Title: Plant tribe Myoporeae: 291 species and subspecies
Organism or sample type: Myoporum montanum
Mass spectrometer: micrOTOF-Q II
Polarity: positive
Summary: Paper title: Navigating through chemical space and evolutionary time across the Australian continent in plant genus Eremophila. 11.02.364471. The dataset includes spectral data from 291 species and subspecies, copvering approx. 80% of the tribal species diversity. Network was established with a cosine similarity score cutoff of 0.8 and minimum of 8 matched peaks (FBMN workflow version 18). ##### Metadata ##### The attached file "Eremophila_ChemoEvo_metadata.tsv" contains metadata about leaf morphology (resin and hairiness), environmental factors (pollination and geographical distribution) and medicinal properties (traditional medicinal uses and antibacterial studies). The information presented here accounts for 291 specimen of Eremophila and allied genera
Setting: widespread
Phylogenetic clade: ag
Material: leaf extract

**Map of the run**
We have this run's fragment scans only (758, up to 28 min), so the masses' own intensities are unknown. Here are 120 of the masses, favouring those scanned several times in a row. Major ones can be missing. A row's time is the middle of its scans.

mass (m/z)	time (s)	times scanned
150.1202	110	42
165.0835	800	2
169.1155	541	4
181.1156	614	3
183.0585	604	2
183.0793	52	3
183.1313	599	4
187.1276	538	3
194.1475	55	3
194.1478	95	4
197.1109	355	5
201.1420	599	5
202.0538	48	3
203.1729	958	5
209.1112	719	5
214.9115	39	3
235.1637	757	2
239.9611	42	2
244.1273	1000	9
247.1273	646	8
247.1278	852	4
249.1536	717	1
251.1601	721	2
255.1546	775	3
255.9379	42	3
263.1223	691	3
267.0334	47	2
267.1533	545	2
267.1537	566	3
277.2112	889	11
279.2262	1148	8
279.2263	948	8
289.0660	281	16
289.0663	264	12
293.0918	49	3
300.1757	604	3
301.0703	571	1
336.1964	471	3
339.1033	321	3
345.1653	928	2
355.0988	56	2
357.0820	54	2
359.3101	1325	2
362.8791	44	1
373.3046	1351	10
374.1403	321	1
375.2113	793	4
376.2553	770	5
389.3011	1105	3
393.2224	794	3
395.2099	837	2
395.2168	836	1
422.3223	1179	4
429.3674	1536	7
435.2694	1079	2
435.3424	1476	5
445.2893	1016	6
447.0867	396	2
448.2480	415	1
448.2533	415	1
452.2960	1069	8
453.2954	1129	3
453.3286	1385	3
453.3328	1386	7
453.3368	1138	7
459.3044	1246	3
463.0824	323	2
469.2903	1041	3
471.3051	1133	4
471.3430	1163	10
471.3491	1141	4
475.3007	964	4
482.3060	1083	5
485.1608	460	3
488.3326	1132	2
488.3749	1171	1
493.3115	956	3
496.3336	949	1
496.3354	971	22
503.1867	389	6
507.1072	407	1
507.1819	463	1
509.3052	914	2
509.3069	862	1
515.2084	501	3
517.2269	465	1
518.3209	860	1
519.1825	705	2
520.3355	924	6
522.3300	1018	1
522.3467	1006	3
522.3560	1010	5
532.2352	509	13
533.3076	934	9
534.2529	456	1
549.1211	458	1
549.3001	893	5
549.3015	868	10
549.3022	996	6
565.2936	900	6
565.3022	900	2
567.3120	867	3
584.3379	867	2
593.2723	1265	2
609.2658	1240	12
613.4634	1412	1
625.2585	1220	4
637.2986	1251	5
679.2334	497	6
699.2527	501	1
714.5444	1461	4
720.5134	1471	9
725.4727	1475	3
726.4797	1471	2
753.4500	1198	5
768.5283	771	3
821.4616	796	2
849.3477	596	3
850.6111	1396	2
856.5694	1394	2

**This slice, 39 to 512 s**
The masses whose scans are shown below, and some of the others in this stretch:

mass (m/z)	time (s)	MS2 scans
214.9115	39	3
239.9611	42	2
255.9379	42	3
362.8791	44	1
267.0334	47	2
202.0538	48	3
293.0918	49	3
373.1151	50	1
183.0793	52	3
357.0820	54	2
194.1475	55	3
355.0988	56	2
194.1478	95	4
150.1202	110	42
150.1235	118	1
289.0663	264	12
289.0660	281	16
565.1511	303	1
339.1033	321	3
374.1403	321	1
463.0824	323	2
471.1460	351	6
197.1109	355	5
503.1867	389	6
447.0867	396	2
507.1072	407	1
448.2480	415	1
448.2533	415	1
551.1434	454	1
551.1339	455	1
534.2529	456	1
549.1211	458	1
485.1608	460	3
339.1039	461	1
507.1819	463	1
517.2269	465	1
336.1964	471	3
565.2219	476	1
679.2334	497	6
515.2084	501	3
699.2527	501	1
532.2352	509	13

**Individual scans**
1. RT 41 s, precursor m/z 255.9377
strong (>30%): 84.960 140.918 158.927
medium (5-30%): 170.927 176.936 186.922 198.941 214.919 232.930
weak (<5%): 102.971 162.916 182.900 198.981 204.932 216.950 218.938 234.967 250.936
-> Likely inorganic or metal-containing ion. Estimated probability 0.80.

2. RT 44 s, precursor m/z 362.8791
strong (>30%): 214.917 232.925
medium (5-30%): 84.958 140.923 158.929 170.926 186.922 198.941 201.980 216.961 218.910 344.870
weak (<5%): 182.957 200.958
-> Likely inorganic or metal-containing ion. Estimated probability 0.80.

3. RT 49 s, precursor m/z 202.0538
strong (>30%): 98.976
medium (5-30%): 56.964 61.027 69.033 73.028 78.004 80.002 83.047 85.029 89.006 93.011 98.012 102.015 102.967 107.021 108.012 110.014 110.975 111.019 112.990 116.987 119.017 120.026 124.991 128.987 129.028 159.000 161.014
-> Reads as calcium adduct ion (CaC8H13NONa+). Estimated probability 0.56.

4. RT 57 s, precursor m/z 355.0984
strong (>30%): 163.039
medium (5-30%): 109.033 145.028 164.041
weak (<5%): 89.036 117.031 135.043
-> Likely Chlorogenic Acid, O=C(C=Cc1ccc(O)c(O)c1)OC1CC(O)(C(=O)O)CC(O)C1O (C16H18O9, [M+H]+). Estimated probability 0.71.
Structure candidates for C16H18O9 [M+H]+, most likely first:
  Chlorogenic Acid, O=C(C=Cc1ccc(O)c(O)c1)OC1CC(O)(C(=O)O)CC(O)C1O 0.71
  Cryptochlorogenic acid, O=C(C=Cc1ccc(O)c(O)c1)OC1C(O)CC(O)(C(=O)O)CC1O 0.04
  something else 0.25
Peak assignments:
  135.043 C8H7O2+ (piece *C=Cc1ccc(O)c(O)c1)
  145.028 C9H5O2+
  163.039 C9H7O3+ caffeoyl acylium

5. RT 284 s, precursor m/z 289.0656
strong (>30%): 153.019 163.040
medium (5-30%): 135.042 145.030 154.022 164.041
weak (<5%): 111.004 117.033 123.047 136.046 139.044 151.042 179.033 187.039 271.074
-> Likely formula C15H12O6 ([M+H]+, ion C15H13O6+). Estimated probability 0.77.
Structure candidates for C15H12O6 [M+H]+, most likely first:
  Eriodictyol, O=C1CC(c2ccc(O)c(O)c2)Oc2cc(O)cc(O)c21 0.26
  Okanin, O=C(C=Cc1ccc(O)c(O)c1)c1ccc(O)c(O)c1O 0.07
  2',3,4,4',6'-pentahydroxychalcone, O=C(C=Cc1ccc(O)c(O)c1)c1c(O)cc(O)cc1O 0.04
  something else 0.63
Peak assignments:
  145.030 C9H5O2+ loss of C6H8O4
  153.019 C7H5O4+ loss of C8H8O2
  163.040 C9H7O3+ loss of C6H6O3
  179.033 C9H7O4+ loss of C6H6O2

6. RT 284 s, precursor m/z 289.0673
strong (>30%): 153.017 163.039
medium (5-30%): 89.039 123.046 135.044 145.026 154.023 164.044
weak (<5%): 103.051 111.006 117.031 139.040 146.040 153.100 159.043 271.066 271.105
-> Likely formula C15H12O6 ([M+H]+, ion C15H13O6+). Estimated probability 0.77.
Structure candidates for C15H12O6 [M+H]+, most likely first:
  Eriodictyol, O=C1CC(c2ccc(O)c(O)c2)Oc2cc(O)cc(O)c21 0.26
  Okanin, O=C(C=Cc1ccc(O)c(O)c1)c1ccc(O)c(O)c1O 0.07
  2',3,4,4',6'-pentahydroxychalcone, O=C(C=Cc1ccc(O)c(O)c1)c1c(O)cc(O)cc1O 0.04
  something else 0.63
Peak assignments:
  89.039 C7H5+
  123.046 C7H7O2+ loss of C8H6O4
  135.044 C8H7O2+ loss of C7H6O4
  153.017 C7H5O4+ loss of C8H8O2
  163.039 C9H7O3+ loss of C6H6O3

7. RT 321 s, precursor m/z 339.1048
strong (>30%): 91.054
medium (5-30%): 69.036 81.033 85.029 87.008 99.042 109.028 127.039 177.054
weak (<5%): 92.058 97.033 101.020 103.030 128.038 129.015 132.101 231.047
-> Ion formula probably C16H19O8+. A better scan would help confirm this. Estimated probability 0.58.
Structure candidates for C16H20O9 [M+H-H2O]+, most likely first:
  HY-N2723, COc1cc(C=CC(=O)OCC2OC(O)C(O)C(O)C2O)ccc1O 0.10
  Feruloyl Hexoside, COc1cc(C=CC(=O)OC2OC(CO)C(O)C(O)C2O)ccc1O 0.08
  something else 0.82
Peak assignments:
  81.033 C5H5O+
  85.029 C4H5O2+
  87.008 C3H3O3+
  91.054 C7H7+
  109.028 C6H5O2+
  127.039 C6H7O3+
  177.054 C10H9O3+ loss of C6H10O5

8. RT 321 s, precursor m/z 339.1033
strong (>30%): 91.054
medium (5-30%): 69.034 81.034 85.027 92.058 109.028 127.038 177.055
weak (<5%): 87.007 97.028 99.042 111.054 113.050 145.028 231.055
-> Composition C16H19O8+; not identified further. Estimated probability 1.00.
Peak assignments:
  69.034 C4H5O+
  81.034 C5H5O+
  85.027 C4H5O2+
  87.007 C3H3O3+
  91.054 C7H7+
  109.028 C6H5O2+
  127.038 C6H7O3+
  177.055 C10H9O3+ loss of C6H10O5

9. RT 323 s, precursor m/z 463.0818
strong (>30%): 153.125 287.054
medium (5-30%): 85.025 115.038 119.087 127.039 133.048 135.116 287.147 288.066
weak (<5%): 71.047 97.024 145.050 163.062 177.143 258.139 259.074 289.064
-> Ion formula probably C21H19O12+. A better scan would help confirm this. Estimated probability 0.85.
Structure candidates, most likely first:
  Scutellarein-7-glucuronide, O=C(O)C1OC(Oc2cc3oc(-c4ccc(O)cc4)cc(=O)c3c(O)c2O)C(O)C(O)C1O as [M+H]+ 0.13
  O=C(O)C1OC(Oc2cc3c(O)cc(O)cc3[o+]c2-c2ccc(O)c(O)c2)C(O)C(O)C1O as [M]+ 0.05
  Luteolin 7-glucuronide, O=C(O)C1OC(Oc2cc(O)c3c(=O)cc(-c4ccc(O)c(O)c4)oc3c2)C(O)C(O)C1O as [M+H]+ 0.05
  Luteolin 3'-o-glucuronide, O=C(O)C1OC(Oc2cc(-c3cc(=O)c4c(O)cc(O)cc4o3)ccc2O)C(O)C(O)C1O as [M+H]+ 0.03
  kaempferol 7-O-glucuronide, O=C(O)C1OC(Oc2cc(O)c3c(=O)c(O)c(-c4ccc(O)cc4)oc3c2)C(O)C(O)C1O as [M+H]+ 0.03
  something else 0.71
Peak assignments:
  71.047 C4H7O+
  115.038 C5H7O3+
  119.087 C9H11+
  127.039 C6H7O3+
  133.048 C5H9O4+
  145.050 C6H9O4+
  163.062 C6H11O5+
  287.054 C15H11O6+ loss of C6H8O6

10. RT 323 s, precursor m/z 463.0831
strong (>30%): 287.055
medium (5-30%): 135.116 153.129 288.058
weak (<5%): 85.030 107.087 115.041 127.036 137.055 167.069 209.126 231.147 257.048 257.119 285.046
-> Ion formula probably C21H19O12+. A better scan would help confirm this. Estimated probability 0.81.
Structure candidates, most likely first:
  Scutellarein-7-glucuronide, O=C(O)C1OC(Oc2cc3oc(-c4ccc(O)cc4)cc(=O)c3c(O)c2O)C(O)C(O)C1O as [M+H]+ 0.12
  O=C(O)C1OC(Oc2cc3c(O)cc(O)cc3[o+]c2-c2ccc(O)c(O)c2)C(O)C(O)C1O as [M]+ 0.05
  Luteolin 7-glucuronide, O=C(O)C1OC(Oc2cc(O)c3c(=O)cc(-c4ccc(O)c(O)c4)oc3c2)C(O)C(O)C1O as [M+H]+ 0.04
  Luteolin 3'-o-glucuronide, O=C(O)C1OC(Oc2cc(-c3cc(=O)c4c(O)cc(O)cc4o3)ccc2O)C(O)C(O)C1O as [M+H]+ 0.03
  kaempferol 7-O-glucuronide, O=C(O)C1OC(Oc2cc(O)c3c(=O)c(O)c(-c4ccc(O)cc4)oc3c2)C(O)C(O)C1O as [M+H]+ 0.03
  something else 0.73
Peak assignments:
  167.069 C9H11O3+
  287.055 C15H11O6+ loss of C6H8O6

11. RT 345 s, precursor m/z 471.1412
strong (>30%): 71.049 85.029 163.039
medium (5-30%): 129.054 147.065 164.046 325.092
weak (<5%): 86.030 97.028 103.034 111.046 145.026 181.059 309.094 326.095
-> Likely metal adduct ion. Estimated probability 0.58.

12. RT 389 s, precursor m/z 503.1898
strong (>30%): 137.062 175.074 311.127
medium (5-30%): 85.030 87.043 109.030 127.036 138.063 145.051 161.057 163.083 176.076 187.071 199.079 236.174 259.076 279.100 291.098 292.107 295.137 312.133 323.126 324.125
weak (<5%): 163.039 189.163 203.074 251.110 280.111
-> Composition C26H31O10+; not identified further. Estimated probability 1.00.
Peak assignments:
  85.030 C4H5O2+
  87.043 C4H7O2+
  109.030 C6H5O2+
  145.051 C6H9O4+
  163.039 C9H7O3+
  175.074 C11H11O2+
  189.163 C14H21+
  199.079 C6H15O7+
  251.110 C10H19O7+
  259.076 C18H11O2+
  279.100 C18H15O3+
  295.137 C12H23O8+
  311.127 C19H19O4+ loss of C7H12O6
  323.126 C20H19O4+ loss of C6H12O6

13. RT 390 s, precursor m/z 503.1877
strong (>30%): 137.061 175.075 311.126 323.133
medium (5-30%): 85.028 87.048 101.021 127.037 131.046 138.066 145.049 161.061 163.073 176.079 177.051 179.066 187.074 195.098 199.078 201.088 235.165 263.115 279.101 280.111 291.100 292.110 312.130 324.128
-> Composition C26H31O10+; not identified further. Estimated probability 1.00.
Peak assignments:
  85.028 C4H5O2+
  127.037 C6H7O3+
  137.061 C8H9O2+
  145.049 C6H9O4+
  161.061 C10H9O2+
  175.075 C11H11O2+
  187.074 C12H11O2+
  263.115 C11H19O7+
  279.101 C18H15O3+
  291.100 C19H15O3+
  311.126 C19H19O4+ loss of C7H12O6
  323.133 C13H23O9+ loss of C13H8O

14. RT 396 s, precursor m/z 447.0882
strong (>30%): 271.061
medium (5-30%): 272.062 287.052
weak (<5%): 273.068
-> [M+H]+ of C21H18O11; a weak lead is apigenin-7-O-glucuronide, O=C(O)C1OC(Oc2cc(O)c3c(=O)cc(-c4ccc(O)cc4)oc3c2)C(O)C(O)C1O or something close to it. Estimated probability 0.69. Likely class: Flavonoids. A better scan would help confirm this.
Structure candidates for C21H18O11 [M+H]+, most likely first:
  apigenin-7-O-glucuronide, O=C(O)C1OC(Oc2cc(O)c3c(=O)cc(-c4ccc(O)cc4)oc3c2)C(O)C(O)C1O 0.15
  baicalin, O=C(O)C1OC(Oc2cc3oc(-c4ccccc4)cc(=O)c3c(O)c2O)C(O)C(O)C1O 0.07
  something else 0.78
Peak assignments:
  271.061 C15H11O5+ loss of C6H8O6
  287.052 C15H11O6+ loss of C6H8O5

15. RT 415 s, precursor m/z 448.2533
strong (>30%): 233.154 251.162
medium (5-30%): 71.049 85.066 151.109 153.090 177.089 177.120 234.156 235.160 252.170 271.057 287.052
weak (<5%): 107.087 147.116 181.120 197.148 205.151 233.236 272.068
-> Ion formula probably C21H38NO9+. Estimated probability 0.62.
Peak assignments:
  71.049 C4H7O+
  85.066 C5H9O+
  107.087 C8H11+
  147.116 C11H15+
  153.090 C9H13O2+
  177.089 C11H13O2+
  181.120 C11H17O2+
  233.154 C15H21O2+
  251.162 C15H23O3+ loss of C6H15NO6

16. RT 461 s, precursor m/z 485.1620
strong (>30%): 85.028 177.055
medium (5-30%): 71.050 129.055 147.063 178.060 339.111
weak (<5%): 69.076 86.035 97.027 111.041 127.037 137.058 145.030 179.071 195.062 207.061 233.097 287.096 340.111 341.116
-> Composition C22H29O12+; not identified further. Estimated probability 0.99.
Peak assignments:
  71.050 C4H7O+
  85.028 C4H5O2+
  97.027 C5H5O2+
  129.055 C6H9O3+
  177.055 C10H9O3+
  179.071 C10H11O3+
  339.111 C16H19O8+ loss of C6H10O4

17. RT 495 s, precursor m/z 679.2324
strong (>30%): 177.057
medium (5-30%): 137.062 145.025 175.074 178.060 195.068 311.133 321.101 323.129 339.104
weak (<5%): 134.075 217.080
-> Composition C36H39O13+; not identified further. Some main peaks are unassigned, so the spectrum may be mixed.

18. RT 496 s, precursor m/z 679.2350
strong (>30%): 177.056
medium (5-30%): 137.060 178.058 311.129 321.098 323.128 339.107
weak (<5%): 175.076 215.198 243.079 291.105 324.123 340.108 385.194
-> Composition C36H39O13+; not identified further. A better scan would help confirm this. Estimated probability 0.96.
Peak assignments:
  137.060 C8H9O2+
  175.076 C11H11O2+
  177.056 C10H9O3+
  215.198 C13H27O2+
  243.079 C18H11O+
  291.105 C12H19O8+
  311.129 C19H19O4+
  321.098 C16H17O7+
  323.128 C20H19O4+
  339.107 C16H19O8+
  385.194 C30H25+

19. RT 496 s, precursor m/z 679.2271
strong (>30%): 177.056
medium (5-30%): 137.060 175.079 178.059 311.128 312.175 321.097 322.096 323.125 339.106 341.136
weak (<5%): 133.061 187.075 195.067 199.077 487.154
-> Ion formula probably C32H39O16+. Estimated probability 0.78.
Peak assignments:
  137.060 C8H9O2+
  177.056 C10H9O3+
  187.075 C12H11O2+
  199.077 C13H11O2+
  311.128 C19H19O4+
  321.097 C16H17O7+
  323.125 C20H19O4+
  339.106 C16H19O8+
  341.136 C20H21O5+
  487.154 C25H27O10+ loss of C7H12O6

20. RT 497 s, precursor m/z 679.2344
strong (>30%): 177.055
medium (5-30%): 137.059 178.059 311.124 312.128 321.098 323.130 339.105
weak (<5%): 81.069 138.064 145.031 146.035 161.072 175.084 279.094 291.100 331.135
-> Composition C36H39O13+; not identified further. A better scan would help confirm this. Estimated probability 0.96.
Peak assignments:
  137.059 C8H9O2+
  177.055 C10H9O3+
  311.124 C19H19O4+
  321.098 C16H17O7+

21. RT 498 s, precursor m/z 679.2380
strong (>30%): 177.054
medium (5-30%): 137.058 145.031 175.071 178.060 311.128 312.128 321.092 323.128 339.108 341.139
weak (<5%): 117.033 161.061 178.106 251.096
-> Composition C36H39O13+; not identified further. A better scan would help confirm this. Estimated probability 0.96.
Peak assignments:
  117.033 C8H5O+
  137.058 C8H9O2+
  161.061 C10H9O2+
  177.054 C10H9O3+
  311.128 C19H19O4+
  321.092 C23H13O2+
  323.128 C20H19O4+
  339.108 C16H19O8+
  341.139 C20H21O5+

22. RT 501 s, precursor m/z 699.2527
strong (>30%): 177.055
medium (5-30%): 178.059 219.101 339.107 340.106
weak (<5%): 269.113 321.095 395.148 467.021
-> Ion formula probably C32H43O17+. Estimated probability 0.57.
Peak assignments:
  177.055 C10H9O3+
  219.101 C13H15O3+
  339.107 C16H19O8+

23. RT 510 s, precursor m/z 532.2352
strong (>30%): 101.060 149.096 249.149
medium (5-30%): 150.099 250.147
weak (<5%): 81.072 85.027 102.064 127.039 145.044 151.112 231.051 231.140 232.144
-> Likely formula C24H34O12 ([M+NH4]+, ion C24H38NO12+). Estimated probability 0.91.
Peak assignments:
  101.060 C5H9O2+
  127.039 C6H7O3+
  149.096 C10H13O+
  249.149 C15H21O3+

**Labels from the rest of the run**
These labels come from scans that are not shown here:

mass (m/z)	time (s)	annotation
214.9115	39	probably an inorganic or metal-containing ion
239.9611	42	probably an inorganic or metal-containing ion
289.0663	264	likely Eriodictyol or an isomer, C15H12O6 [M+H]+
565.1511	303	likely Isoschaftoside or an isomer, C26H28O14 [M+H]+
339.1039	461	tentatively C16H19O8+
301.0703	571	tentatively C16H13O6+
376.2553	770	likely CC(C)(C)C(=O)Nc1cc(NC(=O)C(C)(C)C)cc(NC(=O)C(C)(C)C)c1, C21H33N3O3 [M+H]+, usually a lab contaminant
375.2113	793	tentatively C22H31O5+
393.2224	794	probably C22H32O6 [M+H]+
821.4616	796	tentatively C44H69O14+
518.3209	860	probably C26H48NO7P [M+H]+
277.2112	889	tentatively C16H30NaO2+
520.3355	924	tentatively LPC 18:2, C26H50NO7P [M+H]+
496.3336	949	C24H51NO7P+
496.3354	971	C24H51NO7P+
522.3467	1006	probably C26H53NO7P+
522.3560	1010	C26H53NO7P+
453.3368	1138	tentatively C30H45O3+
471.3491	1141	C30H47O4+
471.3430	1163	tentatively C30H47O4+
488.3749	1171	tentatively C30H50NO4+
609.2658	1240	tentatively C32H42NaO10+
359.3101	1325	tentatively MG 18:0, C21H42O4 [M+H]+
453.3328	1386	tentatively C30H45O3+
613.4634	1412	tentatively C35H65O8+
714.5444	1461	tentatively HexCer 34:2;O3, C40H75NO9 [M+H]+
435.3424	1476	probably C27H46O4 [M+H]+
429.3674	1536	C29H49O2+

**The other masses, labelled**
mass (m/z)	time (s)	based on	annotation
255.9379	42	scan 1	probably an inorganic or metal-containing ion
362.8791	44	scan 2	probably an inorganic or metal-containing ion
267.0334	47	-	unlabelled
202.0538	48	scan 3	probably a calcium adduct ion
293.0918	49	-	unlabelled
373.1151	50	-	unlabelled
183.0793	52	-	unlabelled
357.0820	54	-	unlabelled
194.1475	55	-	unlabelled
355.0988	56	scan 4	likely Chlorogenic Acid, C16H18O9 [M+H]+
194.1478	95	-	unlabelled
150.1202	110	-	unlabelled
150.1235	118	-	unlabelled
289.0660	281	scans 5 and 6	probably C15H12O6 [M+H]+
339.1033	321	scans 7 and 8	tentatively C16H19O8+
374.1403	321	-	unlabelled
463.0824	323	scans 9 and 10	tentatively C21H19O12+
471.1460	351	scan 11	probably a metal adduct ion
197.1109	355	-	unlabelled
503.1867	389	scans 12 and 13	C26H31O10+
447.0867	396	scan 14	tentatively apigenin-7-O-glucuronide or an isomer, C21H18O11 [M+H]+
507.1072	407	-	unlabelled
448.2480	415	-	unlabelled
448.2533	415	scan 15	tentatively C21H38NO9+
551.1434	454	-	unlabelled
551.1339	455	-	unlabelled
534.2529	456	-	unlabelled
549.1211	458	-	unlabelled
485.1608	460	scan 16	C22H29O12+
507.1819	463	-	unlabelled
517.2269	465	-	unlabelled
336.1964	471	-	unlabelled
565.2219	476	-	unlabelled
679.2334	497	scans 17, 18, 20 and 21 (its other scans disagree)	probably C36H39O13+ (the spectrum may be mixed)
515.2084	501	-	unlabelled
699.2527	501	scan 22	tentatively C32H43O17+
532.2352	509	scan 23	probably C24H34O12 [M+NH4]+
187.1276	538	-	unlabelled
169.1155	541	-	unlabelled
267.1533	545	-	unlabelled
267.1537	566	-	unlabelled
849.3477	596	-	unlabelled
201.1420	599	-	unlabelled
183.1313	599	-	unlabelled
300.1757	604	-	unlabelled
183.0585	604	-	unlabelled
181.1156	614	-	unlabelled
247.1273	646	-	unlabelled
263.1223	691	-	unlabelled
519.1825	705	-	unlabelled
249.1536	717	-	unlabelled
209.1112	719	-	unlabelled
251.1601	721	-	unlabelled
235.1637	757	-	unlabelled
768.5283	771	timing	probably [2M+NH4]+ of the molecule that gives 376.2553 (C21H33N3O3), usually a lab contaminant
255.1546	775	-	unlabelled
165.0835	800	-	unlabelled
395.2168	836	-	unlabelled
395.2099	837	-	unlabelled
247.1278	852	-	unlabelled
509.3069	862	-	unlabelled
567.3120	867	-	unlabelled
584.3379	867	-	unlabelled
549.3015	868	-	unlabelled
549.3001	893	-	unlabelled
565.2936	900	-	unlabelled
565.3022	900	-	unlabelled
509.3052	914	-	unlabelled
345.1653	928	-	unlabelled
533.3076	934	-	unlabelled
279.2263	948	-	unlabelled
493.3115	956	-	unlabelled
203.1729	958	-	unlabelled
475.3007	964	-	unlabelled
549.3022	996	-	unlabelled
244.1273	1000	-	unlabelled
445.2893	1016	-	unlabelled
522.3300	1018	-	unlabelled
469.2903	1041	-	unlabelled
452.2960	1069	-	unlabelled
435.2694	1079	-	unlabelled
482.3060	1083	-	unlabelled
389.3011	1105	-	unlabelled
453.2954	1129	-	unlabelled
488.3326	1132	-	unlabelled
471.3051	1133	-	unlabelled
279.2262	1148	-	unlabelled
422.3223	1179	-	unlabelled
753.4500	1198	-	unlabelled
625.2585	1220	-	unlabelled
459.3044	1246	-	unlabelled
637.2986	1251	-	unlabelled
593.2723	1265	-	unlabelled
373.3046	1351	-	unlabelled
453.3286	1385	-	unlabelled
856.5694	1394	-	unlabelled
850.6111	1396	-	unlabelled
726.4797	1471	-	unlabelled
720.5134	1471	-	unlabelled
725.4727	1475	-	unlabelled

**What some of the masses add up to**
- At 770 s, 2 masses probably come from one molecule, likely CC(C)(C)C(=O)Nc1cc(NC(=O)C(C)(C)C)cc(NC(=O)C(C)(C)C)c1 (C21H33N3O3), usually a lab contaminant: 376.2553 [M+H]+ and 768.5283 [2M+NH4]+.